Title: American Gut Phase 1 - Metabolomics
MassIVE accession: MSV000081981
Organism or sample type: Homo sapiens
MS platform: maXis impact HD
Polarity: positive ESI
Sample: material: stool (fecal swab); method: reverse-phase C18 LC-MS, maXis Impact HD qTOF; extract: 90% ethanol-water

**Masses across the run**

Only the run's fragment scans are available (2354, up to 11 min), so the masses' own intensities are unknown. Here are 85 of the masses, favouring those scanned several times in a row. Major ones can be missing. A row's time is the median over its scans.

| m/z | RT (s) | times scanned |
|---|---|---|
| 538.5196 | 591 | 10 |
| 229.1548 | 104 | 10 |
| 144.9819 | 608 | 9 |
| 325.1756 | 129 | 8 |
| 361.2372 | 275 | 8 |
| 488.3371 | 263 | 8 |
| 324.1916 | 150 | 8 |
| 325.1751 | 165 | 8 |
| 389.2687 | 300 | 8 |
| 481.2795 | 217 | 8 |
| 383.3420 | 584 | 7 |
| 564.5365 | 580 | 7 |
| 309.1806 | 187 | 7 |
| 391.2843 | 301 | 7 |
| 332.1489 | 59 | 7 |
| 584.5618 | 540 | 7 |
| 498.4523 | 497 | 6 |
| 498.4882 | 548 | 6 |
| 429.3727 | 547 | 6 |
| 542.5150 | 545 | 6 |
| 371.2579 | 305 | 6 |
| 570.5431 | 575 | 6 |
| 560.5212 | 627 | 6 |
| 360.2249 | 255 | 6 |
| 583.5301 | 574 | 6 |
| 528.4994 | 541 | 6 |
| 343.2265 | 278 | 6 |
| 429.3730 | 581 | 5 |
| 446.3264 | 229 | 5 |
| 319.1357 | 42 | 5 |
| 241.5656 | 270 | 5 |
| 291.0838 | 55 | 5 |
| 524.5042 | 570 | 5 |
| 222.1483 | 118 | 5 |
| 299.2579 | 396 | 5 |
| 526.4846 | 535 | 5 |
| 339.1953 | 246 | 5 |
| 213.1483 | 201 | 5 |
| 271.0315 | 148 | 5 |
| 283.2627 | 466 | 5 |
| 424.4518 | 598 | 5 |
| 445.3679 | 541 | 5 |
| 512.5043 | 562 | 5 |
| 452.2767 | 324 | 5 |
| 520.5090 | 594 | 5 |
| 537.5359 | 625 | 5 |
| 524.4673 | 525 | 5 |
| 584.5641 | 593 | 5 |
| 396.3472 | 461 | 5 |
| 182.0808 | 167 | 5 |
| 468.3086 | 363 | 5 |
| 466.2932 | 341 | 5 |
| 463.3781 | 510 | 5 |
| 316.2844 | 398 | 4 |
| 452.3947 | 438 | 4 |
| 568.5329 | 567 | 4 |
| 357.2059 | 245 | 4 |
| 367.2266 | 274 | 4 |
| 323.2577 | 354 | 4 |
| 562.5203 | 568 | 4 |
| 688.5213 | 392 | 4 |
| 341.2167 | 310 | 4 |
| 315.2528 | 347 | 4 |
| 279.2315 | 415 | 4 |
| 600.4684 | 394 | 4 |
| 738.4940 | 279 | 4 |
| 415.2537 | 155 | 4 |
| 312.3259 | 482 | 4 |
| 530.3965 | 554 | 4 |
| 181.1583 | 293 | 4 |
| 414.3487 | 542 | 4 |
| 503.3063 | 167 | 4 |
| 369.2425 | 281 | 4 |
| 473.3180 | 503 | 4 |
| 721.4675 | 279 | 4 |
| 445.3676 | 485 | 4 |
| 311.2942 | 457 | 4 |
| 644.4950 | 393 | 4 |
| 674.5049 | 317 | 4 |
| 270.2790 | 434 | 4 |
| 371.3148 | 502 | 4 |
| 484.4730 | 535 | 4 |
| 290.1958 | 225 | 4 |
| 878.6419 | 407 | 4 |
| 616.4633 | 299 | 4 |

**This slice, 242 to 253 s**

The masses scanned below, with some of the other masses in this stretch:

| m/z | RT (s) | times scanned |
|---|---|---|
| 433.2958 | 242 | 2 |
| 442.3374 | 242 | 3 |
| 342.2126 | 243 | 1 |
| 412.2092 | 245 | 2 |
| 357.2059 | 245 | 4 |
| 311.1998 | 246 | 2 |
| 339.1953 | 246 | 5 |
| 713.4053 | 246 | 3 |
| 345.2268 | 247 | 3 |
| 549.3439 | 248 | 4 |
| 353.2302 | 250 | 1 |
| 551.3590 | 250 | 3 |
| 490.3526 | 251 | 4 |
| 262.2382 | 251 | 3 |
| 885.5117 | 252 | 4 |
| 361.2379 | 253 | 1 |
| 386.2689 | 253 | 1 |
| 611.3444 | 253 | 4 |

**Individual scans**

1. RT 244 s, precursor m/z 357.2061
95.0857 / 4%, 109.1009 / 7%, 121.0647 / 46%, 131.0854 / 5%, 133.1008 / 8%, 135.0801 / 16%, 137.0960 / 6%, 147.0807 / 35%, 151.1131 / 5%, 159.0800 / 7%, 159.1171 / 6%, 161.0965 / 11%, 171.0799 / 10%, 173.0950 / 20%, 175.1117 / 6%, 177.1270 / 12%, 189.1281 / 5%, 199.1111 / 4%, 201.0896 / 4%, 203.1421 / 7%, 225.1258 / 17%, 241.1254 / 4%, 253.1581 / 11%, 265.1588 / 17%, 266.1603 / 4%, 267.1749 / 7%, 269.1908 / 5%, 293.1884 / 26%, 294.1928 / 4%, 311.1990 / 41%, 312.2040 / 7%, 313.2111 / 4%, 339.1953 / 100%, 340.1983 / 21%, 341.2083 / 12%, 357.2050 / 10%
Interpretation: The ion is C22H29O4+. Estimated probability 1.00. Likely class: Steroids and steroid derivatives.

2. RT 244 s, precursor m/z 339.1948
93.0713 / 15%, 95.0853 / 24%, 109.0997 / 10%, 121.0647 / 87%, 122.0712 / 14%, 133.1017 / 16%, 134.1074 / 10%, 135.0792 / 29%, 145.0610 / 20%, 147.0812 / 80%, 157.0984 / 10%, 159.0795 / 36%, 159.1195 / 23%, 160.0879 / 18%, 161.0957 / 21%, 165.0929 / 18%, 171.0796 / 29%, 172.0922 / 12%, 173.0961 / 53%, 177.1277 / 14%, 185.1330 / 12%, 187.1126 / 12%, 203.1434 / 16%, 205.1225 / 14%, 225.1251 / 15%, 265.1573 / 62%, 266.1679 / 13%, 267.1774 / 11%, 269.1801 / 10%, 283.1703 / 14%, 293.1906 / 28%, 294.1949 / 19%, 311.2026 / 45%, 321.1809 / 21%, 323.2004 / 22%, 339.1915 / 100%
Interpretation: Losses from the precursor: CH2O2 to 293.1906. By mass alone: 133.1017 C10H13+, 122.0712 C6H8N3+, 121.0647 C8H9O+, 95.0853 C7H11+.

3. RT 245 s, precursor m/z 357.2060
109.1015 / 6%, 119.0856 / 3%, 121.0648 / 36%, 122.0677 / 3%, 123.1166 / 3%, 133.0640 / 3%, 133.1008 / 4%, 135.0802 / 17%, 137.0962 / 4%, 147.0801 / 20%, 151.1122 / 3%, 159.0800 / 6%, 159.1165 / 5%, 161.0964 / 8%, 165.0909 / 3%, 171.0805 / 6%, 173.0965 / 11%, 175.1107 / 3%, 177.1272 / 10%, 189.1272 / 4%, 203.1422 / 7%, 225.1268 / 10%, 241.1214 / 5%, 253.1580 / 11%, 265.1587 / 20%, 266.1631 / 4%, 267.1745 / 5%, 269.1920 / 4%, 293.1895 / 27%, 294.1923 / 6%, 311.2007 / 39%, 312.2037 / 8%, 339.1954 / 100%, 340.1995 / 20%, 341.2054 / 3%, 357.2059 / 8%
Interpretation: The ion is C22H29O4+. Estimated probability 1.00. Likely class: Steroids and steroid derivatives.

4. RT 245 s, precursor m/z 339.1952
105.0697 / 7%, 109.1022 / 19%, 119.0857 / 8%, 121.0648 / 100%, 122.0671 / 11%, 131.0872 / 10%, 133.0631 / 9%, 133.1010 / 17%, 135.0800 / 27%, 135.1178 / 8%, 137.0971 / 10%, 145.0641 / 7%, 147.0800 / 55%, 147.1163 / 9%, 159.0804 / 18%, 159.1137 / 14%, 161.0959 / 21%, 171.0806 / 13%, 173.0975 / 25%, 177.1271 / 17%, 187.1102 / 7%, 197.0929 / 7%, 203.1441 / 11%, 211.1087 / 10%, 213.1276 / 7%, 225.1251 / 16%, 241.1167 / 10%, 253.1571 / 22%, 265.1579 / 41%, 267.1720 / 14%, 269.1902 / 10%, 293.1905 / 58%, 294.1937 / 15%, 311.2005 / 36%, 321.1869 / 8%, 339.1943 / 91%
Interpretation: The ion is C22H27O3+. Estimated probability 1.00. Likely class: Steroids and steroid derivatives.

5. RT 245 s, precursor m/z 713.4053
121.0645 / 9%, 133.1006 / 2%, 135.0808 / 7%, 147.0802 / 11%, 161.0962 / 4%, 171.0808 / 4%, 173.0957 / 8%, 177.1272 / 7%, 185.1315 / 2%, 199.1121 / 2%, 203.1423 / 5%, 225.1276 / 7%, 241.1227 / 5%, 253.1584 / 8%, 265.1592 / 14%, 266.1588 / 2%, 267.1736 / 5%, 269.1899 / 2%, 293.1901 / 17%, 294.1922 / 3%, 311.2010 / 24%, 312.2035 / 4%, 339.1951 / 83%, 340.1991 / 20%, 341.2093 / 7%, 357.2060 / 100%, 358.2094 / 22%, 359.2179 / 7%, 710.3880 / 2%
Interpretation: The ion is C44H57O8+. Estimated probability 0.94. Likely class: Steroids and steroid derivatives.

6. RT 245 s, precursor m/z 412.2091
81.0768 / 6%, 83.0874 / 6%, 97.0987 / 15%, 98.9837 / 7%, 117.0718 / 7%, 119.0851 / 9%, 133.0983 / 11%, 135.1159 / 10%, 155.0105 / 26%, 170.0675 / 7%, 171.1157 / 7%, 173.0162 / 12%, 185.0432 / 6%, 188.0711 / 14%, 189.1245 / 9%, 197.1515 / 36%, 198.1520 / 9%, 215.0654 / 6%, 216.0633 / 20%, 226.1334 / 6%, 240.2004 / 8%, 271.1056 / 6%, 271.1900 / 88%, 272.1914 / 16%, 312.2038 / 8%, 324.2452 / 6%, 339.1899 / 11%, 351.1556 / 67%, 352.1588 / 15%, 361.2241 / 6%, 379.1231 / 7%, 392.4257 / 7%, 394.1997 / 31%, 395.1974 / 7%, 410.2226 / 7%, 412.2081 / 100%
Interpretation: Losses from the precursor: H2O to 394.1997, C2H8NO4P to 271.1900. Assigned ions: 394.1997 C17H33NO7P+, 351.1556 C15H28O7P+, 271.1900 C15H27O4+. Ion formula probably C17H35NO8P+. Estimated probability 0.58.
Candidates for C17H34NO8P [M+H]+, with the chance of each: CCCCCC(=O)OCC(COP(=O)(O)OCCN)OC(=O)CCCCC: 0.28 | none of these: 0.72

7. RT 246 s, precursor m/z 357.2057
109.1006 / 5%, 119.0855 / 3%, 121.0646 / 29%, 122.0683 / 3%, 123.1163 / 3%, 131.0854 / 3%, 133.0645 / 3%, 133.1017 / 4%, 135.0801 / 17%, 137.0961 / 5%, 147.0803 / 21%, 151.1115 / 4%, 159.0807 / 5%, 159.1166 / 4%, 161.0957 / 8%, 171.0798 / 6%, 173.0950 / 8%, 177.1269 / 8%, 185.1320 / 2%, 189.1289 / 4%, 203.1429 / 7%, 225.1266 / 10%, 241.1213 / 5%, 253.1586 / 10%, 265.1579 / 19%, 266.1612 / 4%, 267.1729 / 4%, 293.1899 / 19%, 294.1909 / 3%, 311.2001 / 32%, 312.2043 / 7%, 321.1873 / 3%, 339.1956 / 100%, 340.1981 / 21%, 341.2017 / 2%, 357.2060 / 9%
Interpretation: Assigned ions: 339.1956 C22H27O3+, 311.2001 C21H27O2+, 147.0803 C10H11O+, 121.0646 C8H9O+. The ion is C22H29O4+. Estimated probability 1.00. Likely class: Steroids and steroid derivatives.

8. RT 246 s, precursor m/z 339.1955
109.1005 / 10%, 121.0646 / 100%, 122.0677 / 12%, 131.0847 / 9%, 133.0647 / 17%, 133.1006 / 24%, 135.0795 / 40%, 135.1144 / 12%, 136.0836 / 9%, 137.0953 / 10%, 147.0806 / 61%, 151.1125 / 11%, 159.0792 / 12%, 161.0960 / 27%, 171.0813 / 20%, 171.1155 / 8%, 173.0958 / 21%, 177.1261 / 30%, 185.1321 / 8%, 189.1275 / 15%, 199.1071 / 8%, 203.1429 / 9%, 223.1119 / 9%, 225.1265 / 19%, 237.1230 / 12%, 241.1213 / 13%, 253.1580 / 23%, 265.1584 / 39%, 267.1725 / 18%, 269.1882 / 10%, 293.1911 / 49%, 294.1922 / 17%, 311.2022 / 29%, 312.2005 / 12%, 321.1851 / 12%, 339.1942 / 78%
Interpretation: The ion is C22H27O3+. Estimated probability 1.00. Likely class: Steroids and steroid derivatives.

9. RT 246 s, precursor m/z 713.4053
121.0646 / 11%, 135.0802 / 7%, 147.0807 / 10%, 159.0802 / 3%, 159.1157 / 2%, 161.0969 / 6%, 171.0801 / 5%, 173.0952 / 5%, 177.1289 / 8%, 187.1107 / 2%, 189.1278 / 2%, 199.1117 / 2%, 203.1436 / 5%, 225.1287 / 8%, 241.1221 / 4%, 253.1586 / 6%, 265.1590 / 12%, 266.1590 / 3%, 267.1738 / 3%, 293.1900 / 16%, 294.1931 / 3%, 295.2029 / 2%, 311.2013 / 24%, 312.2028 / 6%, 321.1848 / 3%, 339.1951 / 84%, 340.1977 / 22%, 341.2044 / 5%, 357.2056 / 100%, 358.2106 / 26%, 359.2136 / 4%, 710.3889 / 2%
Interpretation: Assigned ions: 357.2056 C22H29O4+, 339.1951 C22H27O3+. The ion is C44H57O8+. Estimated probability 0.94. Likely class: Steroids and steroid derivatives.

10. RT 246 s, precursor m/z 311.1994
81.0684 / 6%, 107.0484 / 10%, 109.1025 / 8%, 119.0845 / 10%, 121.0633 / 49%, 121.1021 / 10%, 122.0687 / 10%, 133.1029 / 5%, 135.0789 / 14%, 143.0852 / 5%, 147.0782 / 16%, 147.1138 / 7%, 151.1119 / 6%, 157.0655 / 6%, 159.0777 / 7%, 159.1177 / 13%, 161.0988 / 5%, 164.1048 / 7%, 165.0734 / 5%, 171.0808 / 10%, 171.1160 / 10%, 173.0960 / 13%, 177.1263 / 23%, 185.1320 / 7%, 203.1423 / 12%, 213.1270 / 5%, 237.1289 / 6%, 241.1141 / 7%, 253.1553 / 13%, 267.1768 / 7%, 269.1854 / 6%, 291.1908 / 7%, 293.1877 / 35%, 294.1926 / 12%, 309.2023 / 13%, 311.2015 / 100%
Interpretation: The ion is C21H27O2+. A better scan would help confirm this.

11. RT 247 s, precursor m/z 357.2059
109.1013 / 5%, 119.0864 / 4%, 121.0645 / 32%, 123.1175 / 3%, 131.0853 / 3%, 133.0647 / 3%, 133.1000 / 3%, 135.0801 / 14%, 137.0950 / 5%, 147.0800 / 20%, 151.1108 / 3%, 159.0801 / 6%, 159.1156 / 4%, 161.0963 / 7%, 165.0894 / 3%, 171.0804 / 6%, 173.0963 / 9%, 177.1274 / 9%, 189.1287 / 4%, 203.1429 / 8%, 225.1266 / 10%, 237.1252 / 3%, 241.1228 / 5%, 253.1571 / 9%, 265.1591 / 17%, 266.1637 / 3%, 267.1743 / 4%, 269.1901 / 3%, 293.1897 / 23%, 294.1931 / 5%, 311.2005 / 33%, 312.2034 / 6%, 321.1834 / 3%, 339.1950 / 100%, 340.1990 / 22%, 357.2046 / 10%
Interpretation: The ion is C22H29O4+. Estimated probability 1.00. Likely class: Steroids and steroid derivatives.

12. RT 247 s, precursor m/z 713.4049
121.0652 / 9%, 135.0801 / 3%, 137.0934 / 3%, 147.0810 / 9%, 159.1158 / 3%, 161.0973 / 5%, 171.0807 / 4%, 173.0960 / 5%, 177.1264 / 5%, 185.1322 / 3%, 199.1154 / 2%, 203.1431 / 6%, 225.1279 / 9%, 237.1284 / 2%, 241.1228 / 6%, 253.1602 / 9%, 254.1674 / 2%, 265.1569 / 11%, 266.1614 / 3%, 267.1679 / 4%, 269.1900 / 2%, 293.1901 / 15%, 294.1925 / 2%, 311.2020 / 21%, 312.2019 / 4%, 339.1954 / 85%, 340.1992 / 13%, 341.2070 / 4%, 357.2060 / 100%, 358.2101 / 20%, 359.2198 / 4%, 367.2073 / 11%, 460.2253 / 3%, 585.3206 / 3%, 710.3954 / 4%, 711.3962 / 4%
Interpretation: The ion is C44H57O8+. Estimated probability 0.94. Likely class: Steroids and steroid derivatives.

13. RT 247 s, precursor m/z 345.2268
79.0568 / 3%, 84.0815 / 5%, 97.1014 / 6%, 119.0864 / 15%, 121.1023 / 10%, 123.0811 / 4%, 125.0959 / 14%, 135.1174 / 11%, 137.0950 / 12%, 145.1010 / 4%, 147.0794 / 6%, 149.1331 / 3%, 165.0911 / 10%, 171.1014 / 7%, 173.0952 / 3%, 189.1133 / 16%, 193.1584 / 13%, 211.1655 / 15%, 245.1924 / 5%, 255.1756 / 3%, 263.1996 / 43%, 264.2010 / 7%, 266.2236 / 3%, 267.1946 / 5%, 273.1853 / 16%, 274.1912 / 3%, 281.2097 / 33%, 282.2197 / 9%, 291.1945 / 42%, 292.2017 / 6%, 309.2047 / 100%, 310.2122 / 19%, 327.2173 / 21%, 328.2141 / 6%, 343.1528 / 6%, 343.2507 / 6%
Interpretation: Ion C18H33O6+, likely [M+H]+ of C18H32O6; structure open. Estimated probability 0.85.

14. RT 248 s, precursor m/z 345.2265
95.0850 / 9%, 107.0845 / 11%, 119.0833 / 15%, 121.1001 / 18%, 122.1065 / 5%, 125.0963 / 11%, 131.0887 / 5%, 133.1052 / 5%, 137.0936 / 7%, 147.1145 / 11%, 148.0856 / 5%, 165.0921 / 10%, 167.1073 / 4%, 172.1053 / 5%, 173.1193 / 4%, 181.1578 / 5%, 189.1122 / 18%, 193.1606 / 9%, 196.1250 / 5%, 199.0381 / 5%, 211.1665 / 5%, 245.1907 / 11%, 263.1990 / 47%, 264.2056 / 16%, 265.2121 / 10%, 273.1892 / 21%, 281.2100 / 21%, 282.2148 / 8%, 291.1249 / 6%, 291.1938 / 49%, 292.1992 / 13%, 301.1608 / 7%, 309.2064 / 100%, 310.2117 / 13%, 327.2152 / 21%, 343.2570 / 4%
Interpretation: Losses from the precursor: H2O to 327.2152, 2 H2O to 309.2064, 3 H2O to 291.1938, CH2O2 + H2O to 281.2100. Assigned product ions: 309.2064 C18H29O4+, 291.1938 C18H27O3+, 281.2100 C17H29O3+, 263.1990 C17H27O2+. Ion C18H33O6+, likely [M+H]+ of C18H32O6; structure open. Estimated probability 0.84.

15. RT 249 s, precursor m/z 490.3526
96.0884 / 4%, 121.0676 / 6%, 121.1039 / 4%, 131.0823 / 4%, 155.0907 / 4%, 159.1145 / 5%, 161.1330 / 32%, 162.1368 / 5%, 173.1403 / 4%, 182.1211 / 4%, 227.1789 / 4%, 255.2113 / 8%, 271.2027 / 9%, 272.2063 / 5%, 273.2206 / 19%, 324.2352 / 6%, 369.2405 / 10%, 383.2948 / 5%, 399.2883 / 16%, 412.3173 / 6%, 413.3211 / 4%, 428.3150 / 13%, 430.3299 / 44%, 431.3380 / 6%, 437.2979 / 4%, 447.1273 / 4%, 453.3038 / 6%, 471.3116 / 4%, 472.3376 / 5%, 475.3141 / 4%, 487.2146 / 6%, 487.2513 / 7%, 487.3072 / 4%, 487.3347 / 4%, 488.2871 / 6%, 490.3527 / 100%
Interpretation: The ion is C29H48NO5+. Estimated probability 0.95. Likely class: Steroids and steroid derivatives.
Candidates for C29H47NO5 [M+H]+, with the chance of each: CC(=O)OC1CC2C3CCC4C(=O)C(O)CCC4(C)C3CCC2(C)C1C(C)C1NCC(C)CC1O: 0.14 | none of these: 0.86

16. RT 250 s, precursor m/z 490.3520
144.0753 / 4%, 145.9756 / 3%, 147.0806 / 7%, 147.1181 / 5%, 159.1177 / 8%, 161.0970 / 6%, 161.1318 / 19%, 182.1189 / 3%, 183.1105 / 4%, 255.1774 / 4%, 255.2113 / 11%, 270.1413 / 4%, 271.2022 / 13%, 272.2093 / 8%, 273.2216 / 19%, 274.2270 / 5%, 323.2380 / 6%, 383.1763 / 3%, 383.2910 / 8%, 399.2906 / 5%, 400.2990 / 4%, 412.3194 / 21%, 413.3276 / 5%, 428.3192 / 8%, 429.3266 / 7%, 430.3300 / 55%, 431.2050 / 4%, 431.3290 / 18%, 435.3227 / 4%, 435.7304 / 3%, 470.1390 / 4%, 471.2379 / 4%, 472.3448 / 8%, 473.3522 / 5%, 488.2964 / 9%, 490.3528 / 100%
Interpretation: The ion is C29H48NO5+. Estimated probability 0.96. Likely class: Steroids and steroid derivatives.
Candidates for C29H47NO5 [M+H]+, with the chance of each: CC(=O)OC1CC2C3CCC4C(=O)C(O)CCC4(C)C3CCC2(C)C1C(C)C1NCC(C)CC1O: 0.07 | CC(=O)OC1CC(CO)CNC12OC1CC3C4CCC5CC(O)CCC5(C)C4CCC3(C)C1C2C (in silico): 0.04 | none of these: 0.89

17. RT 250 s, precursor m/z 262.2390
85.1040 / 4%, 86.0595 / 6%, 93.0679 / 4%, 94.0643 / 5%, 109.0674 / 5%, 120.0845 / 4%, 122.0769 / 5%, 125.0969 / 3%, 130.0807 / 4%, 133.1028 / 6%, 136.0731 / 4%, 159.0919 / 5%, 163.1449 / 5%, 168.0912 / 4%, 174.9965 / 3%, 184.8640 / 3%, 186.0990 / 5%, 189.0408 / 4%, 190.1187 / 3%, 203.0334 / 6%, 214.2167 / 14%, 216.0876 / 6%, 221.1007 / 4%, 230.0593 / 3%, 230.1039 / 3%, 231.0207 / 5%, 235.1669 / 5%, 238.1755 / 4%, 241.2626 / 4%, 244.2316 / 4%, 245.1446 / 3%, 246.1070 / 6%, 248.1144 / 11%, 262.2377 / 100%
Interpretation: Not annotated.

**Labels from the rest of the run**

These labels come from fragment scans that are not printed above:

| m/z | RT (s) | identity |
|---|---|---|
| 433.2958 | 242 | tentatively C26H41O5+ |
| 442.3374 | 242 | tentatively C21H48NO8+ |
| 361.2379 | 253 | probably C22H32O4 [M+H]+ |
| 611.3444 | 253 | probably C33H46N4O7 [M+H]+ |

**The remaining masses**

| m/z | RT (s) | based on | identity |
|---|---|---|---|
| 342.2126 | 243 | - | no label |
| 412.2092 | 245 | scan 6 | tentatively C17H35NO8P+ |
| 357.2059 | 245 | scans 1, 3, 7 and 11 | C22H29O4+ |
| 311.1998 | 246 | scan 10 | probably C21H27O2+ |
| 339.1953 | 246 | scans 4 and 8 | C22H27O3+ |
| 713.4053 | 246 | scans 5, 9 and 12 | C44H57O8+ |
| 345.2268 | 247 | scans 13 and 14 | probably C18H32O6 [M+H]+ |
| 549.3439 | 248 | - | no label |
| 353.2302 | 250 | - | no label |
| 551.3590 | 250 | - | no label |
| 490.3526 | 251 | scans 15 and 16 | C29H48NO5+ |
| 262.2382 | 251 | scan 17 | no label |
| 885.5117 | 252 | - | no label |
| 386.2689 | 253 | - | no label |